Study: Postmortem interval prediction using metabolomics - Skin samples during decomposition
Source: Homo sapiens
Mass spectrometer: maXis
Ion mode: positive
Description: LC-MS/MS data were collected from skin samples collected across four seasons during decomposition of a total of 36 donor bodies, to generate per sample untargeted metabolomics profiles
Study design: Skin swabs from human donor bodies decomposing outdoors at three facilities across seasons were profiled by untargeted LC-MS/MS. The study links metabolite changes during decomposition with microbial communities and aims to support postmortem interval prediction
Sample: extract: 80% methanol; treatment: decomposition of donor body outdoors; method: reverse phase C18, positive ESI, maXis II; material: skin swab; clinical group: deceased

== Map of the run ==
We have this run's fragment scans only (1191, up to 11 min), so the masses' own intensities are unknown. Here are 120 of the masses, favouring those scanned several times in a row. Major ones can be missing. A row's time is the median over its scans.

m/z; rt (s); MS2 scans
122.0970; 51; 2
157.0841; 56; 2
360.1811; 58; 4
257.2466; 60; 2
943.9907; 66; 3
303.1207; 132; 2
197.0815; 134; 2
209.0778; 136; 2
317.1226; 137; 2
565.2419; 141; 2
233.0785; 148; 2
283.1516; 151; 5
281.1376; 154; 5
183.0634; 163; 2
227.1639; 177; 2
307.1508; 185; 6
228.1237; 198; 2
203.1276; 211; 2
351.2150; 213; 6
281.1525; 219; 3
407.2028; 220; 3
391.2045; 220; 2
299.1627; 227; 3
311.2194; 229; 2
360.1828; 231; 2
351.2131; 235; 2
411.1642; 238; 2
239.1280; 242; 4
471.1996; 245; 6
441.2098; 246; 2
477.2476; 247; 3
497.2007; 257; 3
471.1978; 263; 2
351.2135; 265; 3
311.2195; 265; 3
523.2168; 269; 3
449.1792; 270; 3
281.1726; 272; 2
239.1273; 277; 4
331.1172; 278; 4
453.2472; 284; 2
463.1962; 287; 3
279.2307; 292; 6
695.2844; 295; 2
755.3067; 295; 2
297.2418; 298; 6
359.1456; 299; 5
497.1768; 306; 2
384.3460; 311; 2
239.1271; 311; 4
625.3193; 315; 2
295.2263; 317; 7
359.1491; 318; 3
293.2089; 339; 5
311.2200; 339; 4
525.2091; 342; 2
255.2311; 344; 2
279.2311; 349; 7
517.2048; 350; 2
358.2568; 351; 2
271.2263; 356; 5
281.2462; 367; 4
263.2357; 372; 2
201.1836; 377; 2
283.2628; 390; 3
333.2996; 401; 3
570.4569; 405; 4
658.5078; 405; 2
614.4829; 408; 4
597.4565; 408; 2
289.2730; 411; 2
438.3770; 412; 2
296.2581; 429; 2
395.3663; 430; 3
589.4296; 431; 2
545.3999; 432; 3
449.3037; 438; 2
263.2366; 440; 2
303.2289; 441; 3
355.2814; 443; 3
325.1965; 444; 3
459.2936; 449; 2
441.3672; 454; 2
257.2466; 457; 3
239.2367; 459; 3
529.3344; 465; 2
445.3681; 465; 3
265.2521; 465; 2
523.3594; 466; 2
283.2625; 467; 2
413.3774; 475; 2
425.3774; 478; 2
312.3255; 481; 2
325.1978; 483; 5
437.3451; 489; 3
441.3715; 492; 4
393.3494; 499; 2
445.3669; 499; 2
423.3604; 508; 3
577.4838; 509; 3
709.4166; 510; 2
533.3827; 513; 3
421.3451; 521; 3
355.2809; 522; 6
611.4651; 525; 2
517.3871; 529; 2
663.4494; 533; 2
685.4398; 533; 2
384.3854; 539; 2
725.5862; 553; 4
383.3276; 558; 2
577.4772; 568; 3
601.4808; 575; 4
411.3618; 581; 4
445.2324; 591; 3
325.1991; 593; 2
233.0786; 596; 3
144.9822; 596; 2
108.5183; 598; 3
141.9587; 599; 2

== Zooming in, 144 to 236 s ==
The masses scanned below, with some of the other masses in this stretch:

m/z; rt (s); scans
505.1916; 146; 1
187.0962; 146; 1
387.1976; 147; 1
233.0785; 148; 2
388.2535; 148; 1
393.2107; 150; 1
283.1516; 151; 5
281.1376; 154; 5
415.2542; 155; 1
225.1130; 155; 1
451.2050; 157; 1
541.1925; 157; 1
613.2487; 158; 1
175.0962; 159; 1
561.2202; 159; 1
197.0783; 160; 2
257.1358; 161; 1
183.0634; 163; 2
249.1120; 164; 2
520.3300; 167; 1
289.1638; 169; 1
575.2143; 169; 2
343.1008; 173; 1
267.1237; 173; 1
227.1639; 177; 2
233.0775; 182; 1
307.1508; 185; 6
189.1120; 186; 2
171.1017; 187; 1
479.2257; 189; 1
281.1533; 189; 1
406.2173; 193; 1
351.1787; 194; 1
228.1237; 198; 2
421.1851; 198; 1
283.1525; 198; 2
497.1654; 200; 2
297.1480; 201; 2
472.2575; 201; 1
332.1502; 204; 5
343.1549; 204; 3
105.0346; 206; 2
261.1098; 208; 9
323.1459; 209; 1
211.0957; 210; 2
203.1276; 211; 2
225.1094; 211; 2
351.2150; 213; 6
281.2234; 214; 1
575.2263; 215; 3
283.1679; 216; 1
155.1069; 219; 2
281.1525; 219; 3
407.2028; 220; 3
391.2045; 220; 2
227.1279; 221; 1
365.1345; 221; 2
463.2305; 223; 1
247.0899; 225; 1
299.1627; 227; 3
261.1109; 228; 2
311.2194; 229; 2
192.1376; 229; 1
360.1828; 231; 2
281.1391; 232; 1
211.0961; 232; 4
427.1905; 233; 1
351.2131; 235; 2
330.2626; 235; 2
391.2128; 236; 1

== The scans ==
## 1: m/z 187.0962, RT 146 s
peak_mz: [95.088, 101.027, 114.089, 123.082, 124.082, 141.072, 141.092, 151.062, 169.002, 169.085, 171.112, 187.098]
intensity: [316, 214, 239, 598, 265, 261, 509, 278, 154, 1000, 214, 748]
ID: Likely formula C9H14O4 ([M+H]+, ion C9H15O4+). Confidence 0.94.
Peak formulas, by exact mass: m/z 187.098 precursor | m/z 169.085 C9H13O3+ (H2O lost) | m/z 141.092 C8H13O2+ (CH2O2 lost) | m/z 123.082 C8H11O+ (CH2O2 + H2O lost)
Chance of each structure for C9H14O4 [M+H]+: 2-[1-(1-carboxyethyl)cyclopropyl]propanoic acid, CC(C(=O)O)C1(C(C)C(=O)O)CC1 (0.06) | 2-butylidene-3-methylbutanedioic acid, CCCC=C(C(=O)O)C(C)C(=O)O (in silico) (0.05) | none of these (0.89)

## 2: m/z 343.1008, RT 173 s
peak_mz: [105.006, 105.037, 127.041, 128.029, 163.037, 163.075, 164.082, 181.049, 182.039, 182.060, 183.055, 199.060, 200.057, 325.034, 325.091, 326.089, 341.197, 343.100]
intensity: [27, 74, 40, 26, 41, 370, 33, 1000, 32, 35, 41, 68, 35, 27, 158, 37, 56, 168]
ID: The ion is C15H19O9+. Confidence 0.99.
Peak formulas, by exact mass: m/z 343.100 precursor | m/z 325.091 C15H17O8+ (H2O lost) | m/z 199.060 C9H11O5+ (C6H8O4 lost) | m/z 181.049 C9H9O4+ (C6H10O5 lost) | m/z 163.075 C10H11O2+ (C5H8O7 lost) | m/z 127.041 C6H7O3+

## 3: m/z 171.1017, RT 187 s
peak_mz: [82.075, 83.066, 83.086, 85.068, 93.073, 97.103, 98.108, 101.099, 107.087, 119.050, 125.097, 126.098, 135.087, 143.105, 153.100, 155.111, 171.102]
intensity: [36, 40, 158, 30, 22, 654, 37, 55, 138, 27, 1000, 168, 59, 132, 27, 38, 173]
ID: The ion is C9H15O3+. Confidence 0.98.
Peak formulas, by exact mass: m/z 171.102 precursor | m/z 143.105 C8H15O2+ (CO lost) | m/z 125.097 C8H13O+ (CH2O2 lost) | m/z 107.087 C8H11+ (CH2O2 + H2O lost) | m/z 97.103 C7H13+ (C2H2O3 lost) | m/z 83.086 C6H11+ (C3H4O3 lost)

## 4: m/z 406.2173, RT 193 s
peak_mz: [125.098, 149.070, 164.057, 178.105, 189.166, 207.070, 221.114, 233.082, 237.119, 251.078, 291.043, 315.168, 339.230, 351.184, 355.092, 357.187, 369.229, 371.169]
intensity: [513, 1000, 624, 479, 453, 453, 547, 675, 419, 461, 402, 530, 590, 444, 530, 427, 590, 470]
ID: By mass alone: 125.098 C8H13O+.

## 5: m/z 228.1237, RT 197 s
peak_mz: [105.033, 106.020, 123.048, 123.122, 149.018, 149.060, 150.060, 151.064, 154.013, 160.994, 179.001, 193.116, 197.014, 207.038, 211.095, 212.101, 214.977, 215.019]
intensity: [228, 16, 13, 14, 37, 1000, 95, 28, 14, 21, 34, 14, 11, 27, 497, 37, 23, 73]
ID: Likely 2-(2-Hydroxyethoxy)ethyl benzoate, O=C(OCCOCCO)c1ccccc1 (C11H14O4, [M+NH4]+). Confidence 0.80.
Peak formulas, by exact mass: m/z 211.095 C11H15O4+ (NH3 lost) | m/z 149.060 C9H9O2+ (*CCOC(=O)c1ccccc1) | m/z 105.033 C7H5O+ benzoyl
Chance of each structure for C11H14O4 [M+NH4]+: 2-(2-Hydroxyethoxy)ethyl benzoate, O=C(OCCOCCO)c1ccccc1 (0.80) | none of these (0.20)

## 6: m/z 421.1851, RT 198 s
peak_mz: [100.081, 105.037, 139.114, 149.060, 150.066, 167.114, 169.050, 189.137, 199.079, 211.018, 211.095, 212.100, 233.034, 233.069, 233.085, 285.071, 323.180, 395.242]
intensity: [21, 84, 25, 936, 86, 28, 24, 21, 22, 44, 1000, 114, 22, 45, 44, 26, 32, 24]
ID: Comes out with scan 5, and together they fit one molecule, C11H14O4, as [M+NH4]+ there and [2M+H]+ here. The ion is then C22H29O8+.
Peak formulas, by exact mass: m/z 211.095 C11H15O4+ | m/z 149.060 C9H9O2+

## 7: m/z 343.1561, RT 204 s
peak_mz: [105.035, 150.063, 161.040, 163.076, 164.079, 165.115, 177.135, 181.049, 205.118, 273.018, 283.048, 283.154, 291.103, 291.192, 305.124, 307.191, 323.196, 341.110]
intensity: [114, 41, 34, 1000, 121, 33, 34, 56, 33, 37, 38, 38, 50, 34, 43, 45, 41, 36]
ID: [M+H]+ of C20H22O5; probably Di(propylene glycol) dibenzoate, CC(COCC(C)OC(=O)c1ccccc1)OC(=O)c1ccccc1 or a near isomer. Confidence 0.75.
Peak formulas, by exact mass: m/z 291.103 C19H15O3+ | m/z 181.049 C9H9O4+ (C11H14O lost) | m/z 163.076 C10H11O2+ (C10H12O3 lost) | m/z 105.035 C7H5O+
Chance of each structure for C20H22O5 [M+H]+: Di(propylene glycol) dibenzoate, CC(COCC(C)OC(=O)c1ccccc1)OC(=O)c1ccccc1 (0.43) | 2-(2-benzoyloxypropoxy)propyl benzoate, CC(COC(=O)c1ccccc1)OCC(C)OC(=O)c1ccccc1 (0.05) | none of these (0.52)

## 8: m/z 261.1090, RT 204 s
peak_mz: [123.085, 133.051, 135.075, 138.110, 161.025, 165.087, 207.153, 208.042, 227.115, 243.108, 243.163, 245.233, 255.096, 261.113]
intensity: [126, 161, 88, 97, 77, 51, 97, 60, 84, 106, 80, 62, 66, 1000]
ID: Ion formula probably C13H18NaO4+. Another ion of the same compound would help confirm this.

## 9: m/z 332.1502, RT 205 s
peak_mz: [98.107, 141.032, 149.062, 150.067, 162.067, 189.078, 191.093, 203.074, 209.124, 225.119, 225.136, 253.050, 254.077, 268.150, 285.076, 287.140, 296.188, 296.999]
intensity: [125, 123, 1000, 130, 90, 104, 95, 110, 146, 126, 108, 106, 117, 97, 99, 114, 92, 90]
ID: Ion formula probably C18H22NO5+. A better scan would help confirm this. Some main peaks are unassigned, so the spectrum may be mixed.

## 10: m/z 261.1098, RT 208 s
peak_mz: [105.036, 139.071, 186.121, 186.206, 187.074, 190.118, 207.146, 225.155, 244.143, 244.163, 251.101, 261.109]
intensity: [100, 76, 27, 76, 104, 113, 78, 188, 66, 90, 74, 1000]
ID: The ion is C13H18NaO4+. Another ion of the same compound would help confirm this.

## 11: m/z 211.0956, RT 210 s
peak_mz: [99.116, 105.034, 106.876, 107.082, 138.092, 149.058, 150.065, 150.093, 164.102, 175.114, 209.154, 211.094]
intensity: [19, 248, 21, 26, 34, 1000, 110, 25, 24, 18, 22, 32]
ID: Likely 2-(2-Hydroxyethoxy)ethyl benzoate, O=C(OCCOCCO)c1ccccc1 (C11H14O4, [M+H]+). Confidence 0.75.
Peak formulas, by exact mass: m/z 149.058 C9H9O2+ (*CCOC(=O)c1ccccc1) | m/z 105.034 C7H5O+ benzoyl
Chance of each structure for C11H14O4 [M+H]+: 2-(2-Hydroxyethoxy)ethyl benzoate, O=C(OCCOCCO)c1ccccc1 (0.75) | none of these (0.25)

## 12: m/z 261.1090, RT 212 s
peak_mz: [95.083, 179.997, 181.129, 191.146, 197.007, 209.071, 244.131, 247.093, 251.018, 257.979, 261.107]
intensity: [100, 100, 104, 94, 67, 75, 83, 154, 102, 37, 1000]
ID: Ion formula probably C13H18NaO4+. Another ion of the same compound would help confirm this.

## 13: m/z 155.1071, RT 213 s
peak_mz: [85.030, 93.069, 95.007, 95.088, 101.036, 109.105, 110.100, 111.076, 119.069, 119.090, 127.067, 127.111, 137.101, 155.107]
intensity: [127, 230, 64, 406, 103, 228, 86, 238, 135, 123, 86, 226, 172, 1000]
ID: The ion is C9H15O2+. A better scan would help confirm this.

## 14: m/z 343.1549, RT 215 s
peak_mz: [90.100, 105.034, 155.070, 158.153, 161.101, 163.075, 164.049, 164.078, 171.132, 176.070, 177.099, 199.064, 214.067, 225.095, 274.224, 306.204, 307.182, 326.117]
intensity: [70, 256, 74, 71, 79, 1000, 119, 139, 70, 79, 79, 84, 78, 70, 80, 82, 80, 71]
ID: [M+H]+ of C20H22O5; probably Di(propylene glycol) dibenzoate, CC(COCC(C)OC(=O)c1ccccc1)OC(=O)c1ccccc1 or a near isomer. Confidence 0.75.
Peak formulas, by exact mass: m/z 163.075 C10H11O2+ (C10H12O3 lost) | m/z 155.070 C8H11O3+ (C12H12O2 lost) | m/z 105.034 C7H5O+
Chance of each structure for C20H22O5 [M+H]+: Di(propylene glycol) dibenzoate, CC(COCC(C)OC(=O)c1ccccc1)OC(=O)c1ccccc1 (0.43) | 2-(2-benzoyloxypropoxy)propyl benzoate, CC(COC(=O)c1ccccc1)OCC(C)OC(=O)c1ccccc1 (0.05) | 3-(3-benzoyloxypropoxy)propyl benzoate, O=C(OCCCOCCCOC(=O)c1ccccc1)c1ccccc1 (0.05) | none of these (0.47)

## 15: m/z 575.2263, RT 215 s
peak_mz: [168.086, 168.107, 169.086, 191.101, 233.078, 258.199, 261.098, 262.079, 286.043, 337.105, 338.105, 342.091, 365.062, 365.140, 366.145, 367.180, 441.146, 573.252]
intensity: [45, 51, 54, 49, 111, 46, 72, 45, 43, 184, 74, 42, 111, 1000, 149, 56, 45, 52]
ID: Ion formula probably C31H36NaO9+. A better scan would help confirm this. Confidence 0.73.
Peak formulas, by exact mass: m/z 261.098 C11H17O7+ | m/z 233.078 C11H14NaO4+ | m/z 169.086 C9H13O3+

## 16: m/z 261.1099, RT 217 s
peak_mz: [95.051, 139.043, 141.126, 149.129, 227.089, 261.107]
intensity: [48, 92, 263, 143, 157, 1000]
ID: Ion formula probably C13H18NaO4+. Another ion of the same compound would help confirm this.

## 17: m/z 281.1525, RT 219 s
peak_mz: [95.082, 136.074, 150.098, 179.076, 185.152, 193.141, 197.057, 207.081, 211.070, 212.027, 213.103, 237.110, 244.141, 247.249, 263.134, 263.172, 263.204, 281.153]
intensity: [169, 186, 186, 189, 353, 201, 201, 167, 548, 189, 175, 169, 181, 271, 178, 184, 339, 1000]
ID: Ion formula probably C19H21O2+. A better scan would help confirm this. Some main peaks are unassigned, so the spectrum may be mixed.

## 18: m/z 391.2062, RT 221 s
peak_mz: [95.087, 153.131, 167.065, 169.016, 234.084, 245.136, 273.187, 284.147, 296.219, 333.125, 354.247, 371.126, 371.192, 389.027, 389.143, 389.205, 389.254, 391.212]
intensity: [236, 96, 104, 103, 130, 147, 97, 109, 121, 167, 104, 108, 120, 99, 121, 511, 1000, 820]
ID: By mass alone: 95.087 C7H11+.

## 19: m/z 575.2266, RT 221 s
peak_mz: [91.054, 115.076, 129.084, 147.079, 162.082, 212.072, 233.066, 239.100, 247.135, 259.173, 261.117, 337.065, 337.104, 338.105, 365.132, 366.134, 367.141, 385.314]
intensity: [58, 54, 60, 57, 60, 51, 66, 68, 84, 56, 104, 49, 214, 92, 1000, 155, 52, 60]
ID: Likely formula C31H36O9 ([M+Na]+, ion C31H36NaO9+). A better scan would help confirm this. Confidence 0.74.
Peak formulas, by exact mass: m/z 367.141 C18H23O8+ | m/z 365.132 C20H22NaO5+ | m/z 337.065 C17H14NaO6+ | m/z 247.135 C15H19O3+ | m/z 115.076 C6H11O2+ | m/z 91.054 C7H7+

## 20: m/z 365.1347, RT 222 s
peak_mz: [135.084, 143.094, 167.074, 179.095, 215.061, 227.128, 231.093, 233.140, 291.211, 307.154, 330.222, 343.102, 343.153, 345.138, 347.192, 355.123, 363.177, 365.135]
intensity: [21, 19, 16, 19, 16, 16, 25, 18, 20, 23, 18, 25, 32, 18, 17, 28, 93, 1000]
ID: Ion formula probably C20H22NaO5+. Another ion of the same compound would help confirm this.

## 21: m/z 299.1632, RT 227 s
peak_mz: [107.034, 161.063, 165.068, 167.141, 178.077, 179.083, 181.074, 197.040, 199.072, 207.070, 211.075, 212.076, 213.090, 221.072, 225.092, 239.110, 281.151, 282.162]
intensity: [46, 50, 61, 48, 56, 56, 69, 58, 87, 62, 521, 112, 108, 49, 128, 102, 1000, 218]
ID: Likely formula C19H22O3 ([M+H]+, ion C19H23O3+). Confidence 0.78.
Peak formulas, by exact mass: m/z 281.151 C19H21O2+ (H2O lost) | m/z 225.092 C15H13O2+ (C4H10O lost) | m/z 213.090 C14H13O2+ (C5H10O lost) | m/z 211.075 C14H11O2+ (C5H12O lost)
Chance of each structure for C19H22O3 [M+H]+: Deoxyneocryptotanshinone, CC(C)C1=C(O)c2ccc3c(c2C(=O)C1=O)CCCC3(C)C (0.21) | CC(C)C1=C(O)c2c(ccc3c2CCCC3(C)C)C(=O)C1=O (0.04) | CC(CO)C1=Cc2ccc3c(c2C(=O)C1=O)CCCC3(C)C (0.03) | none of these (0.72)

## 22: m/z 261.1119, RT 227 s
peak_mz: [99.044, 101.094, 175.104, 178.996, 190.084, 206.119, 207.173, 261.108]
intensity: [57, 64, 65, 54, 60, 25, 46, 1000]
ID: Ion formula probably C13H18NaO4+. Another ion of the same compound would help confirm this.

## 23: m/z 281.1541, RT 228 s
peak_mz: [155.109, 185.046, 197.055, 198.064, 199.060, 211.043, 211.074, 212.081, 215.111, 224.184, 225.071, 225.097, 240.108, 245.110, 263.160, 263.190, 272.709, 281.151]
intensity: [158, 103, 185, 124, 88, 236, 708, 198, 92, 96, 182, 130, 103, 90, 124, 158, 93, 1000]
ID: Ion formula probably C19H21O2+. A better scan would help confirm this.

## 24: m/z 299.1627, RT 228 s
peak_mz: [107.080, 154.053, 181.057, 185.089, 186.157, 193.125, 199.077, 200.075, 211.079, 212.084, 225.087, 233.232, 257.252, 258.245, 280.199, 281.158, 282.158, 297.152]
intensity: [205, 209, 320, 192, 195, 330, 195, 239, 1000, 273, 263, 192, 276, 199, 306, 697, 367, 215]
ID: Ion formula probably C19H23O3+. A better scan would help confirm this. Some main peaks are unassigned, so the spectrum may be mixed.

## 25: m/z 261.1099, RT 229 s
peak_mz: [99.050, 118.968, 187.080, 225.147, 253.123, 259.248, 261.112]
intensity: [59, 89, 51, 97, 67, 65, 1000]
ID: Ion formula probably C13H18NaO4+. Another ion of the same compound would help confirm this.

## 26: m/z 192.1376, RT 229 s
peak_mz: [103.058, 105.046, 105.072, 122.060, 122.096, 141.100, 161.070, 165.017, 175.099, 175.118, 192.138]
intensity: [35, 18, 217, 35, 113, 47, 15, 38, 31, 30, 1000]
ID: Likely formula C12H17NO ([M+H]+, ion C12H18NO+). Confidence 0.93.
Peak formulas, by exact mass: m/z 192.138 precursor | m/z 122.096 C8H12N+ (C4H6O lost) | m/z 122.060 C7H8NO+ (C5H10 lost) | m/z 105.072 C8H9+ (C4H9NO lost)
Chance of each structure for C12H17NO [M+H]+: N-Phenethylisobutyramide, CC(C)C(=O)NCCc1ccccc1 (0.12) | C4 0 N-Acyl 2-phenylethylamine, CCCC(=O)NCCc1ccccc1 (0.05) | none of these (0.83)

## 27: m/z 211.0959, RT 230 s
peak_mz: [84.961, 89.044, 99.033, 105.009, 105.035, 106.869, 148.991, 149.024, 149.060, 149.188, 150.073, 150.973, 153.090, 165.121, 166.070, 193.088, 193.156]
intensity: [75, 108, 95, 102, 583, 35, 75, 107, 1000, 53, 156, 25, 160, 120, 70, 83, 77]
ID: Likely 2-(2-Hydroxyethoxy)ethyl benzoate, O=C(OCCOCCO)c1ccccc1 (C11H14O4, [M+H]+). A better scan would help confirm this. Confidence 0.76.
Peak formulas, by exact mass: m/z 153.090 C9H13O2+ (C2H2O2 lost) | m/z 149.060 C9H9O2+ (*CCOC(=O)c1ccccc1) | m/z 149.024 C8H5O3+ | m/z 105.035 C7H5O+ benzoyl
Chance of each structure for C11H14O4 [M+H]+: 2-(2-Hydroxyethoxy)ethyl benzoate, O=C(OCCOCCO)c1ccccc1 (0.76) | none of these (0.24)

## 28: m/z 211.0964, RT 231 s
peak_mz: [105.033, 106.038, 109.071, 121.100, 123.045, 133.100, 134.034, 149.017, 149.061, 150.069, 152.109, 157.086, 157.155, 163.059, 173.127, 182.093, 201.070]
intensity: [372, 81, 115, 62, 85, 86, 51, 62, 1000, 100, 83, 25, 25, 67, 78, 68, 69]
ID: Likely 2-(2-Hydroxyethoxy)ethyl benzoate, O=C(OCCOCCO)c1ccccc1 (C11H14O4, [M+H]+). Confidence 0.79. Class: Benzene and substituted derivatives.
Peak formulas, by exact mass: m/z 149.061 C9H9O2+ (*CCOC(=O)c1ccccc1) | m/z 133.100 C10H13+ (CH2O4 lost) | m/z 123.045 C7H7O2+ (*OC(=O)c1ccccc1) | m/z 121.100 C9H13+ (C2H2O4 lost) | m/z 105.033 C7H5O+ benzoyl
Chance of each structure for C11H14O4 [M+H]+: 2-(2-Hydroxyethoxy)ethyl benzoate, O=C(OCCOCCO)c1ccccc1 (0.79) | none of these (0.21)

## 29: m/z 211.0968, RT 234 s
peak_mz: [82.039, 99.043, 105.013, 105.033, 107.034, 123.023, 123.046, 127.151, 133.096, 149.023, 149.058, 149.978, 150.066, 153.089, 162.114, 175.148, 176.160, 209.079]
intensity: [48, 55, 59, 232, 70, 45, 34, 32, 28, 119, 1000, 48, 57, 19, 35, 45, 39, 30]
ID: The ion is C11H15O4+. A better scan would help confirm this. Some main peaks are unassigned, so the spectrum may be mixed.

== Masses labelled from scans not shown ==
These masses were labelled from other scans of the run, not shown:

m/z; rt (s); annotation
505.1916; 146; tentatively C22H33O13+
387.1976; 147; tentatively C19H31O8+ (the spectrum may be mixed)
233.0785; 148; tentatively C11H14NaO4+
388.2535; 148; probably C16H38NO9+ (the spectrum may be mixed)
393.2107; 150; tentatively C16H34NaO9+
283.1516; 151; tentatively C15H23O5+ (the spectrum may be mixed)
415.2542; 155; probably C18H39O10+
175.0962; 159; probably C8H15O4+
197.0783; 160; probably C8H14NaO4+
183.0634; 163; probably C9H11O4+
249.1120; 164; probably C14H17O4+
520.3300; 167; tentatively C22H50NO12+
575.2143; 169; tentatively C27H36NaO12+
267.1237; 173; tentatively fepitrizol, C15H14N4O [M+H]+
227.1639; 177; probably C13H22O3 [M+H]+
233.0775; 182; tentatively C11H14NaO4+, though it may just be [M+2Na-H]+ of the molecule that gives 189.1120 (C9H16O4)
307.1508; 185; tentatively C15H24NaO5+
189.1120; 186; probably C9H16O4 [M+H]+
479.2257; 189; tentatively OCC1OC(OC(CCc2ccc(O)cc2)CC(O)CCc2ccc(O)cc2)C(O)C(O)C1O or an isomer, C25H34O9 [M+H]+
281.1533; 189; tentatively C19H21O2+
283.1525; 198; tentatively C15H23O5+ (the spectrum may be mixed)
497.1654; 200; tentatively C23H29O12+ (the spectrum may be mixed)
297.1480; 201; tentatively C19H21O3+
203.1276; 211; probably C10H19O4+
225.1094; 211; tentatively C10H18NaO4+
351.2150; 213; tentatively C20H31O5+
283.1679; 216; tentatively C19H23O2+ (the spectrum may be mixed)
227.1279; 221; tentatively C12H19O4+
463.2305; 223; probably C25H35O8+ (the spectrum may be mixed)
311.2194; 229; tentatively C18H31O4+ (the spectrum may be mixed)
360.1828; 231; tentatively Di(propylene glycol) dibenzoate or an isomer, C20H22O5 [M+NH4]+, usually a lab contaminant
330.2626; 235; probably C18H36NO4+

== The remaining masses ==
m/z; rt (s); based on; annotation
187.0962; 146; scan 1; probably C9H14O4 [M+H]+
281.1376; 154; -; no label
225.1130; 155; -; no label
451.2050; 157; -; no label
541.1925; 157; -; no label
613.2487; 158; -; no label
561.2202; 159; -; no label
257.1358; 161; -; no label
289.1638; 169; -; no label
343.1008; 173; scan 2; C15H19O9+
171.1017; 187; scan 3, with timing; probably [M+H-H2O]+ of the molecule that gives 189.1120 (C9H16O4)
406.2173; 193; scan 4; no label
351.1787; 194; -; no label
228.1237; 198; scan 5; likely 2-(2-Hydroxyethoxy)ethyl benzoate, C11H14O4 [M+NH4]+, usually a lab contaminant
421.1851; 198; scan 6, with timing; probably [2M+H]+ of the molecule that gives 228.1237 (likely 2-(2-Hydroxyethoxy)ethyl benzoate), usually a lab contaminant
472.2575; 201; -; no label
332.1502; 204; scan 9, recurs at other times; tentatively C18H22NO5+ (the spectrum may be mixed) (perhaps background, or a peak's tail)
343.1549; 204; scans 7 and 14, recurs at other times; likely Di(propylene glycol) dibenzoate or an isomer, C20H22O5 [M+H]+, usually a lab contaminant (perhaps background, or a peak's tail)
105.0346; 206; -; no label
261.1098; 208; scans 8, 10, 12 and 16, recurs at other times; tentatively C13H18NaO4+ (perhaps background, or a peak's tail)
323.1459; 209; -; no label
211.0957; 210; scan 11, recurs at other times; likely 2-(2-Hydroxyethoxy)ethyl benzoate, C11H14O4 [M+H]+, usually a lab contaminant (perhaps background, or a peak's tail)
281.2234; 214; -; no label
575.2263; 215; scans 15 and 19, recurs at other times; probably C31H36O9 [M+Na]+ (perhaps background, or a peak's tail)
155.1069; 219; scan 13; probably C9H15O2+
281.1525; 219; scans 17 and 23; tentatively C19H21O2+ (the spectrum may be mixed)
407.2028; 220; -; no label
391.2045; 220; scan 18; no label
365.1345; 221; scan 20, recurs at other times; tentatively C20H22NaO5+ (perhaps background, or a peak's tail)
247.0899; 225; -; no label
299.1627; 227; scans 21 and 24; probably C19H22O3 [M+H]+
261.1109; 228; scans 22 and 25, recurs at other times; tentatively C13H18NaO4+ (perhaps background, or a peak's tail)
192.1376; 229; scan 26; probably C12H17NO [M+H]+
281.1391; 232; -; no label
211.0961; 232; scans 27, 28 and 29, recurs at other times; likely 2-(2-Hydroxyethoxy)ethyl benzoate, C11H14O4 [M+H]+, usually a lab contaminant (perhaps background, or a peak's tail)
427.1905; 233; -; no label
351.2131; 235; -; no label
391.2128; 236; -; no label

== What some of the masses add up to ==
- At 186 s, 2 masses probably come from one molecule, C9H16O4: 189.1120 [M+H]+ and 171.1017 [M+H-H2O]+.
- At 198 s, 2 masses probably come from one molecule, likely 2-(2-Hydroxyethoxy)ethyl benzoate (C11H14O4), usually a lab contaminant: 228.1237 [M+NH4]+ and 421.1851 [2M+H]+.